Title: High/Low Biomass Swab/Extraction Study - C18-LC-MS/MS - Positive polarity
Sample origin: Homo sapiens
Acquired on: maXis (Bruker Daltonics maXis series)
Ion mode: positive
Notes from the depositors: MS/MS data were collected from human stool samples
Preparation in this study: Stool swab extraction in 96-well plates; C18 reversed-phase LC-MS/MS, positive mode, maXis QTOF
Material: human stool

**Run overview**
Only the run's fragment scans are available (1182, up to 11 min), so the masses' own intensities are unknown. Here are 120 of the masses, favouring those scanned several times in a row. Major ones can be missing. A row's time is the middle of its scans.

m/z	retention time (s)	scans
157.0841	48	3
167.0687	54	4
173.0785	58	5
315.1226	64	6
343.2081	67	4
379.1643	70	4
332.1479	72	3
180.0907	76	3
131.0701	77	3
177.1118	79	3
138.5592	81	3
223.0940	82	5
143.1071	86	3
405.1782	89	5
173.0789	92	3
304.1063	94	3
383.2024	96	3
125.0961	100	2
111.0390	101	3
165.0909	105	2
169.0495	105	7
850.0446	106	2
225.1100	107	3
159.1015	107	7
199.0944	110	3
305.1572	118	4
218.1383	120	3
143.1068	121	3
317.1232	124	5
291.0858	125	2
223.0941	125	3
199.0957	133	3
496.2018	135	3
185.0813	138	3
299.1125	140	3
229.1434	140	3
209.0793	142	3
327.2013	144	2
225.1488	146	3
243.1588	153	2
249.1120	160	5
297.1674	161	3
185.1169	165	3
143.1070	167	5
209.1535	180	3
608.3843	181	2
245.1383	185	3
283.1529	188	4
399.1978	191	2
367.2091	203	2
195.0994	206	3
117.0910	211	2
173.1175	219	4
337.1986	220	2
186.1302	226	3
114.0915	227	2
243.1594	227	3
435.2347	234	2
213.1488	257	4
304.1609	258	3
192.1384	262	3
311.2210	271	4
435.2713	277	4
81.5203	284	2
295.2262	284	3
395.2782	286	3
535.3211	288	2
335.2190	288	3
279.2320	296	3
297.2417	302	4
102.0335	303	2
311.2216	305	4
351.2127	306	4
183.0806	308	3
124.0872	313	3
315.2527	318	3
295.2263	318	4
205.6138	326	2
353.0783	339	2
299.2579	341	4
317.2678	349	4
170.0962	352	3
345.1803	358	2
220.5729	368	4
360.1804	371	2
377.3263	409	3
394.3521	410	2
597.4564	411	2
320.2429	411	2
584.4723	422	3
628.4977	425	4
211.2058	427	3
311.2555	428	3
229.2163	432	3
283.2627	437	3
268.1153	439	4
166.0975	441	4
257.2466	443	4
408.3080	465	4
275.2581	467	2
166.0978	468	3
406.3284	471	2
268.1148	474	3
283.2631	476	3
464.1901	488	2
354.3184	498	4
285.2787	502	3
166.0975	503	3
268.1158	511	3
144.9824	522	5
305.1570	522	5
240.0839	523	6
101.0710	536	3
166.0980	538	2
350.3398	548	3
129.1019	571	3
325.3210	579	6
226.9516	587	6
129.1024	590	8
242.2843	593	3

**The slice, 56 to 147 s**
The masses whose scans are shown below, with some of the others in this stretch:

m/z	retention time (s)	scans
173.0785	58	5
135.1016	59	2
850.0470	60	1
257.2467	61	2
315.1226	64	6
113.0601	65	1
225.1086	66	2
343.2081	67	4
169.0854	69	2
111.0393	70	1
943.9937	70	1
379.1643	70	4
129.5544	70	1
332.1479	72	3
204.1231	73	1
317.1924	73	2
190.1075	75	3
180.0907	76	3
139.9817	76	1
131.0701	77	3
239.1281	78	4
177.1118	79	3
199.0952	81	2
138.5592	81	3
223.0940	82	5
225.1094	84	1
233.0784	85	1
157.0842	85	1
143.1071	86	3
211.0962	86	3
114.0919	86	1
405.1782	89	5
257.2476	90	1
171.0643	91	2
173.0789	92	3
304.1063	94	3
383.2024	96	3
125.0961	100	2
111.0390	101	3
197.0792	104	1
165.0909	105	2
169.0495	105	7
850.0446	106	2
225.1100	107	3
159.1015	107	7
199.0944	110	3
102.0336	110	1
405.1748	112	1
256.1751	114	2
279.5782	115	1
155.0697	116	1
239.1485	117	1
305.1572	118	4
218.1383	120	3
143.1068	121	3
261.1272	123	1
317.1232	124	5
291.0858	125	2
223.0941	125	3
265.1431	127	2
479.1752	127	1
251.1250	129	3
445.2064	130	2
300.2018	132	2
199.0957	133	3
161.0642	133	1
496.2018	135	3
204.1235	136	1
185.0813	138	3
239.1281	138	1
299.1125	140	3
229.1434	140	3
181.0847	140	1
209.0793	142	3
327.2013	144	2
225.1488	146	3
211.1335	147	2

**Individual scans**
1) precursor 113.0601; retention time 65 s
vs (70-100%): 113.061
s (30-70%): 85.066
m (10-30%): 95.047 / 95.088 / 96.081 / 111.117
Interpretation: Likely formula C6H8O2 ([M+H]+, ion C6H9O2+).

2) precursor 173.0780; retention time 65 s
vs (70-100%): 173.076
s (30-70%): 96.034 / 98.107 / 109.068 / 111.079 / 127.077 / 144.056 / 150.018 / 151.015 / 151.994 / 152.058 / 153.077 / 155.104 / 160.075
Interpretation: Unassigned.

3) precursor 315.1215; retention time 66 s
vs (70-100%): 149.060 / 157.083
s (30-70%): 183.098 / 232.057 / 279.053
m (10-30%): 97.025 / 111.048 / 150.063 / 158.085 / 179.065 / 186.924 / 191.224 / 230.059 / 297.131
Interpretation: Tentative composition C18H19O5+. This scan alone may not settle the call. Some main peaks are unassigned, so the spectrum may be mixed.

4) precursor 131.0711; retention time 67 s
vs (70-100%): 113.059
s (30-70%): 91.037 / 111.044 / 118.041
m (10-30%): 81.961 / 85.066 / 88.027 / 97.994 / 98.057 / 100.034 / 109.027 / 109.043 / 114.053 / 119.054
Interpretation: Composition C6H11O3+; not identified further. Some main peaks are unassigned, so the spectrum may be mixed.

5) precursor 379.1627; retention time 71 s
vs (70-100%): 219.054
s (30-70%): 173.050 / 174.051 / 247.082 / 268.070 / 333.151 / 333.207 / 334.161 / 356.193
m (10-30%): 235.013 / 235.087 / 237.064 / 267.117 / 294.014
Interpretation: No annotation.

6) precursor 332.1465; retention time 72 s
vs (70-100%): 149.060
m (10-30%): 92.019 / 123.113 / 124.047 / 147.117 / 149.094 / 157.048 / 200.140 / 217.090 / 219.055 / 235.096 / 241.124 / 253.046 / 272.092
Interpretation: Tentative composition C18H22NO5+. This scan alone may not settle the call.

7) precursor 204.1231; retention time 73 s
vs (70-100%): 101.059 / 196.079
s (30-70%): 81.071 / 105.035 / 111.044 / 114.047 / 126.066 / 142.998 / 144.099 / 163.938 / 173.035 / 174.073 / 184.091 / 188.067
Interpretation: By mass alone: 81.071 C6H9+.

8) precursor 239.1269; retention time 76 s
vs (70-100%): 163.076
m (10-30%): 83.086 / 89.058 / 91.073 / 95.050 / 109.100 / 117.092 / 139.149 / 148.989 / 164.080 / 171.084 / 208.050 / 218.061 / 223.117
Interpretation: Tentative composition C13H19O4+. This scan alone may not settle the call.

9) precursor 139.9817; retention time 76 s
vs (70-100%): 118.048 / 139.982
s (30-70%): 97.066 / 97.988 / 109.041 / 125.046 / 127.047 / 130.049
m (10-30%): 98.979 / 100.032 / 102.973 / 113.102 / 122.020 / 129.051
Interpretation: Reads as inorganic or metal-containing ion. This scan alone may not settle the call.

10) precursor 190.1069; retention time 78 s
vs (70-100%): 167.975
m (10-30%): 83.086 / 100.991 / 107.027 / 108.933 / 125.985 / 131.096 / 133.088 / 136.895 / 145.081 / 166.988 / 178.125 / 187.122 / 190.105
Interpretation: Tentative composition C8H16NO4+. This scan alone may not settle the call. Some main peaks are unassigned, so the spectrum may be mixed.

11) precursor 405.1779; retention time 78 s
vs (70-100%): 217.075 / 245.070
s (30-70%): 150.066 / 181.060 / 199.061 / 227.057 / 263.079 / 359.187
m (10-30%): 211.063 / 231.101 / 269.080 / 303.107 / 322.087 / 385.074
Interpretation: Ranked ion formulas (unconfirmed): C19H25N4O6+, score 0.17.

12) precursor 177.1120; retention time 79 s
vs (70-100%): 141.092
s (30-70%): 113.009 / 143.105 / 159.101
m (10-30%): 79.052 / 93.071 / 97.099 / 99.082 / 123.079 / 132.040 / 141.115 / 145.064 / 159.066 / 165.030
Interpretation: Tentative composition C8H17O4+. Some main peaks are unassigned, so the spectrum may be mixed.

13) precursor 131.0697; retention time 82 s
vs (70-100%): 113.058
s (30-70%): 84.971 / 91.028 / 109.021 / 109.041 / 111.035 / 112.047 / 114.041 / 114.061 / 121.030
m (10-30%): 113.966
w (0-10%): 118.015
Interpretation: Tentative composition C6H11O3+. This scan alone may not settle the call. Some main peaks are unassigned, so the spectrum may be mixed.

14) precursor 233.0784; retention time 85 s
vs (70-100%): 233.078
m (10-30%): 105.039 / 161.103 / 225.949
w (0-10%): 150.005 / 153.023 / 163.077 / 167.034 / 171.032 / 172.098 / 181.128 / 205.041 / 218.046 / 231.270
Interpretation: Tentative composition C11H14NaO4+. This ion alone may not settle the call.

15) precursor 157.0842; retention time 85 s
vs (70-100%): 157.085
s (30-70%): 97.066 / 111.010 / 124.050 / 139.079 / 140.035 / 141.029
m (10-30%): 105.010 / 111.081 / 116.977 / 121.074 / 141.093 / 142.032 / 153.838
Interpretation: Composition C6H14NaO3+; not identified further. This ion alone may not settle the call. Some main peaks are unassigned, so the spectrum may be mixed.

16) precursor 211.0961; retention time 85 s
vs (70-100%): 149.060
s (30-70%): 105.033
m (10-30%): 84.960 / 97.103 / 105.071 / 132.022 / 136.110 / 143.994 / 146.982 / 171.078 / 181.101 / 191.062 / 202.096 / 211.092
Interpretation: Tentative composition C11H15O4+. Some main peaks are unassigned, so the spectrum may be mixed.

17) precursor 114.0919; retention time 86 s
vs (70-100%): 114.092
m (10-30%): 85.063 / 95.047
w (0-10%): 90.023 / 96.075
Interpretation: Tentative composition C6H12NO+.

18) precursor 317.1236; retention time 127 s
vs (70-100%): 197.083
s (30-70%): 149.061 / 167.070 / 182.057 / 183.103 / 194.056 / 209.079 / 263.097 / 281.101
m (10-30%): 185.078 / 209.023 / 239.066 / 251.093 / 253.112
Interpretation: Tentative composition C14H21O8+. Some main peaks are unassigned, so the spectrum may be mixed.

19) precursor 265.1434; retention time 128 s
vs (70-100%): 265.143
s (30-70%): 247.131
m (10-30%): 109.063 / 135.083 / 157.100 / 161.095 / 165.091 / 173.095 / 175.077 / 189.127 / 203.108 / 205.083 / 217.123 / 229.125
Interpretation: Composition C15H21O4+; not identified further.

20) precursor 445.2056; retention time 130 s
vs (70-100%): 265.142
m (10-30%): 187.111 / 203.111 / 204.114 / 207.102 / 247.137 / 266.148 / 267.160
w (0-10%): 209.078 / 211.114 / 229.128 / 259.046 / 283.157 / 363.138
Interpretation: Tentative composition C21H33O10+.
Annotated peaks:
- 187.111 = C13H15O+
- 207.102 = C12H15O3+
- 211.114 = C15H15O+
- 259.046 = C10H11O8+
- 265.142 = C15H21O4+
- 267.160 = C15H23O4+
- 283.157 = C15H23O5+
Structure candidates for C21H32O10 [M+H]+, most likely first:
- dihydrophaseic acid 4-O-glucoside, CC(C=CC1(O)C2(C)COC1(C)CC(OC1OC(CO)C(O)C(O)C1O)C2)=CC(=O)O 10%
- something else 90%

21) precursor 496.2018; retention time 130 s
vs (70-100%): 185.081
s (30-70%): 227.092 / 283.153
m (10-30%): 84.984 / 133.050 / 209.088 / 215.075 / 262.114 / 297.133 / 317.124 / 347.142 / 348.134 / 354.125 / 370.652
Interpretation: Tentative composition C20H34NO13+. This scan alone may not settle the call.
Annotated peaks:
- 133.050 = C5H9O4+
- 185.081 = C9H13O4+
- 215.075 = C6H15O8+
- 227.092 = C11H15O5+
- 283.153 = C15H23O5+
- 297.133 = C15H21O6+
- 317.124 = C14H21O8+

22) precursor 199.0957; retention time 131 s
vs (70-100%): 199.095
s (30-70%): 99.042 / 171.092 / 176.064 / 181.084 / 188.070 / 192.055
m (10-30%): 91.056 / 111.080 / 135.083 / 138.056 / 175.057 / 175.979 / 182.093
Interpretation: Tentative composition C10H15O4+. This scan alone may not settle the call. Some main peaks are unassigned, so the spectrum may be mixed.

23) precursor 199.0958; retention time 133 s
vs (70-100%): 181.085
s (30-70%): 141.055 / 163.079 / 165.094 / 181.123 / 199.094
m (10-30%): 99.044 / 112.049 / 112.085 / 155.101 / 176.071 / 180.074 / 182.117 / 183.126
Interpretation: Tentative composition C10H15O4+. This scan alone may not settle the call. Some main peaks are unassigned, so the spectrum may be mixed.

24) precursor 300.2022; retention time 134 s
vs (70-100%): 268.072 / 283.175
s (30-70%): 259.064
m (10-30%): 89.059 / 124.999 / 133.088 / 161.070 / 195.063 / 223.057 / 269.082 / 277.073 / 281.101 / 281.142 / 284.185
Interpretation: Composition C12H30NO7+; not identified further. This scan alone may not settle the call. Some main peaks are unassigned, so the spectrum may be mixed.

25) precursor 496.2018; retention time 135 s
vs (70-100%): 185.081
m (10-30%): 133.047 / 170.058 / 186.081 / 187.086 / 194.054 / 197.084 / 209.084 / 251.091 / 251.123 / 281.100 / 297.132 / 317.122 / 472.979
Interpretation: Likely formula C20H30O13 ([M+NH4]+, ion C20H34NO13+).
Annotated peaks:
- 185.081 = C9H13O4+
- 251.091 = C13H15O5+
- 297.132 = C15H21O6+
- 317.122 = C14H21O8+
Structure candidates for C20H30O13 [M+NH4]+, most likely first:
- COc1cc(OC2OC(COC3OCC(O)C(O)C3O)C(O)C(O)C2O)cc(OC)c1OC 14%
- Kelampayoside A, COc1cc(OC2OC(COC3OCC(O)(CO)C3O)C(O)C(O)C2O)cc(OC)c1OC 3%
- something else 83%

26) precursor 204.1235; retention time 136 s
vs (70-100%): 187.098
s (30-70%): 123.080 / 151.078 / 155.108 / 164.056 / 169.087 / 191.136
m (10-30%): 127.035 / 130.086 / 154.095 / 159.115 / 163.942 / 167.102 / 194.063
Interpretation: Composition C9H18NO4+; not identified further. Some main peaks are unassigned, so the spectrum may be mixed.

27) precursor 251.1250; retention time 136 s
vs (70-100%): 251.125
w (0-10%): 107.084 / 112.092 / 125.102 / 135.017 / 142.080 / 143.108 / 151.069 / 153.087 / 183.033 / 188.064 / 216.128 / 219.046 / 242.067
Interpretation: Tentative composition C12H20NaO4+. This ion alone may not settle the call.

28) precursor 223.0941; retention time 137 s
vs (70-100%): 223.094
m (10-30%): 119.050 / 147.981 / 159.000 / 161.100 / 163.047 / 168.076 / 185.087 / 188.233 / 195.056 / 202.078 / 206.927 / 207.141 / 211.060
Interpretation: Tentative composition C10H16NaO4+. This ion alone may not settle the call. Some main peaks are unassigned, so the spectrum may be mixed.

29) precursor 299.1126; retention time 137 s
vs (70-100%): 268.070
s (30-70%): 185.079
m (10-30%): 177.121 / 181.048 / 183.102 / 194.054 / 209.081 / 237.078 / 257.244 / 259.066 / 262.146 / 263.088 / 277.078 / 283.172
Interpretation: Losses from the precursor: CH5N to 268.070.

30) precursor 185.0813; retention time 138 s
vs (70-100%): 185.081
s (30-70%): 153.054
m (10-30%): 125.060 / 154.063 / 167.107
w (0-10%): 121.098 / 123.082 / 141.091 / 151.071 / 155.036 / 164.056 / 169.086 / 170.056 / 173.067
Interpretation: Likely formula C9H12O4 ([M+H]+, ion C9H13O4+).

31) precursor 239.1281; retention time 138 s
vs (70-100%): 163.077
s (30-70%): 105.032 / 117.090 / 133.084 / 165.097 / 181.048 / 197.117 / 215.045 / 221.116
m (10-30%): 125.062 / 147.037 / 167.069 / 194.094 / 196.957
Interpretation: Losses from the precursor: H2O to 221.116, C2H2O to 197.117.

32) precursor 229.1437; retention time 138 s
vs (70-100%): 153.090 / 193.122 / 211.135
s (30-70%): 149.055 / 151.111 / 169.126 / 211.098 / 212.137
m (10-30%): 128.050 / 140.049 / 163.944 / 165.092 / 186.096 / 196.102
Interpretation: Tentative composition C12H21O4+. Some main peaks are unassigned, so the spectrum may be mixed.

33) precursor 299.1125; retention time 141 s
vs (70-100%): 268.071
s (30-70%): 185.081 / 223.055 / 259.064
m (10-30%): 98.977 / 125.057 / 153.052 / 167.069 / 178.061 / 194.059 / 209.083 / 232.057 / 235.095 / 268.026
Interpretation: Losses from the precursor: CH5N to 268.071, CH2O2 + H2O to 235.095, C5H8O4 to 167.069, C6H10O4 to 153.052.

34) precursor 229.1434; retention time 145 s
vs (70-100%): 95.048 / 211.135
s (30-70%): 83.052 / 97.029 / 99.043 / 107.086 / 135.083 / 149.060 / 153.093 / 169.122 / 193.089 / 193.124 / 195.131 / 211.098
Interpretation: Tentative composition C12H21O4+. Some main peaks are unassigned, so the spectrum may be mixed.

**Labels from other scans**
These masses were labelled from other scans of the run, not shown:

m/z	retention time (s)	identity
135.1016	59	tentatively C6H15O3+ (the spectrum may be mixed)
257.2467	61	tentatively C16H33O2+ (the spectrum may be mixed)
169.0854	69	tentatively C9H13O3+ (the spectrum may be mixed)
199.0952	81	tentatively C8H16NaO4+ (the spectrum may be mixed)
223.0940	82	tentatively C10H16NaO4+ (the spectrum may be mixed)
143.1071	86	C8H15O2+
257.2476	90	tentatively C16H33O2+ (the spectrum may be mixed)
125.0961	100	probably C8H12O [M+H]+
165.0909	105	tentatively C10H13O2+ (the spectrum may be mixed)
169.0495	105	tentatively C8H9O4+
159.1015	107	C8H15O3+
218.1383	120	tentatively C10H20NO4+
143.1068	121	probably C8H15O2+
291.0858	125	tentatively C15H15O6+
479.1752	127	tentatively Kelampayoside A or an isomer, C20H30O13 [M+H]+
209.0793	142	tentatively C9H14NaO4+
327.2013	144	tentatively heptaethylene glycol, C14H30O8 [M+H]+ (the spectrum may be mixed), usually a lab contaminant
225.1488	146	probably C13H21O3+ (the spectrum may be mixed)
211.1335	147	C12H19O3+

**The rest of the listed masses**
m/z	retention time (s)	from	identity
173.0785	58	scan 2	unlabelled
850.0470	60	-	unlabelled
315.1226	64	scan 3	tentatively C18H19O5+ (the spectrum may be mixed)
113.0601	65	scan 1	probably C6H8O2 [M+H]+
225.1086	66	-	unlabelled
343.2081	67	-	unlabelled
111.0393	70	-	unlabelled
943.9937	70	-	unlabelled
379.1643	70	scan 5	unlabelled
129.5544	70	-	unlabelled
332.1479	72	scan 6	tentatively C18H22NO5+
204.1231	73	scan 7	unlabelled
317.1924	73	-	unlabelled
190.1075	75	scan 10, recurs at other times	tentatively C8H16NO4+ (the spectrum may be mixed) (perhaps background, or a peak's tail)
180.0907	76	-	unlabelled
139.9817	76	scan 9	probably an inorganic or metal-containing ion
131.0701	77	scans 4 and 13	probably C6H11O3+ (the spectrum may be mixed)
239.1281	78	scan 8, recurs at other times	tentatively C13H19O4+ (perhaps background, or a peak's tail)
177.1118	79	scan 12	tentatively C8H17O4+ (the spectrum may be mixed)
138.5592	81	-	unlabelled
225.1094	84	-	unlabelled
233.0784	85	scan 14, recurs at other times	tentatively C11H14NaO4+ (perhaps background, or a peak's tail)
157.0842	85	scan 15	probably C6H14NaO3+ (the spectrum may be mixed)
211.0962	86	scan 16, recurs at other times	tentatively C11H15O4+ (the spectrum may be mixed) (perhaps background, or a peak's tail)
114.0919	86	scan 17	tentatively C6H12NO+
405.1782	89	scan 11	unlabelled
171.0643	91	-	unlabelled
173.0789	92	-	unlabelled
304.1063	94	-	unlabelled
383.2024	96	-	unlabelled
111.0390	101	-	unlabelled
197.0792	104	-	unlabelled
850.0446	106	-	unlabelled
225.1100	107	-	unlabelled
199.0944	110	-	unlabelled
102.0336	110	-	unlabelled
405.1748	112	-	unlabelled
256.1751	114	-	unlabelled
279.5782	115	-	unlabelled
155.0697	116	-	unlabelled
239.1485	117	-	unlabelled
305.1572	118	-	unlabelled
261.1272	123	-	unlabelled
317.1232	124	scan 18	tentatively C14H21O8+ (the spectrum may be mixed)
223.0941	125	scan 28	tentatively C10H16NaO4+ (the spectrum may be mixed)
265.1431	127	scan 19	probably C15H21O4+
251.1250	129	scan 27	tentatively C12H20NaO4+
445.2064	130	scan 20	tentatively C21H33O10+
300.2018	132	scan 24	probably C12H30NO7+ (the spectrum may be mixed)
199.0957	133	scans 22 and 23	tentatively C10H15O4+ (the spectrum may be mixed)
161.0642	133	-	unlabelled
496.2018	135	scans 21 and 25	probably C20H30O13 [M+NH4]+
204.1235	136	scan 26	probably C9H18NO4+ (the spectrum may be mixed)
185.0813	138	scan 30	probably C9H12O4 [M+H]+
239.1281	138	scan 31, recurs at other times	unlabelled (perhaps background, or a peak's tail)
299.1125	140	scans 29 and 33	unlabelled
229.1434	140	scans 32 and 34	tentatively C12H21O4+ (the spectrum may be mixed)
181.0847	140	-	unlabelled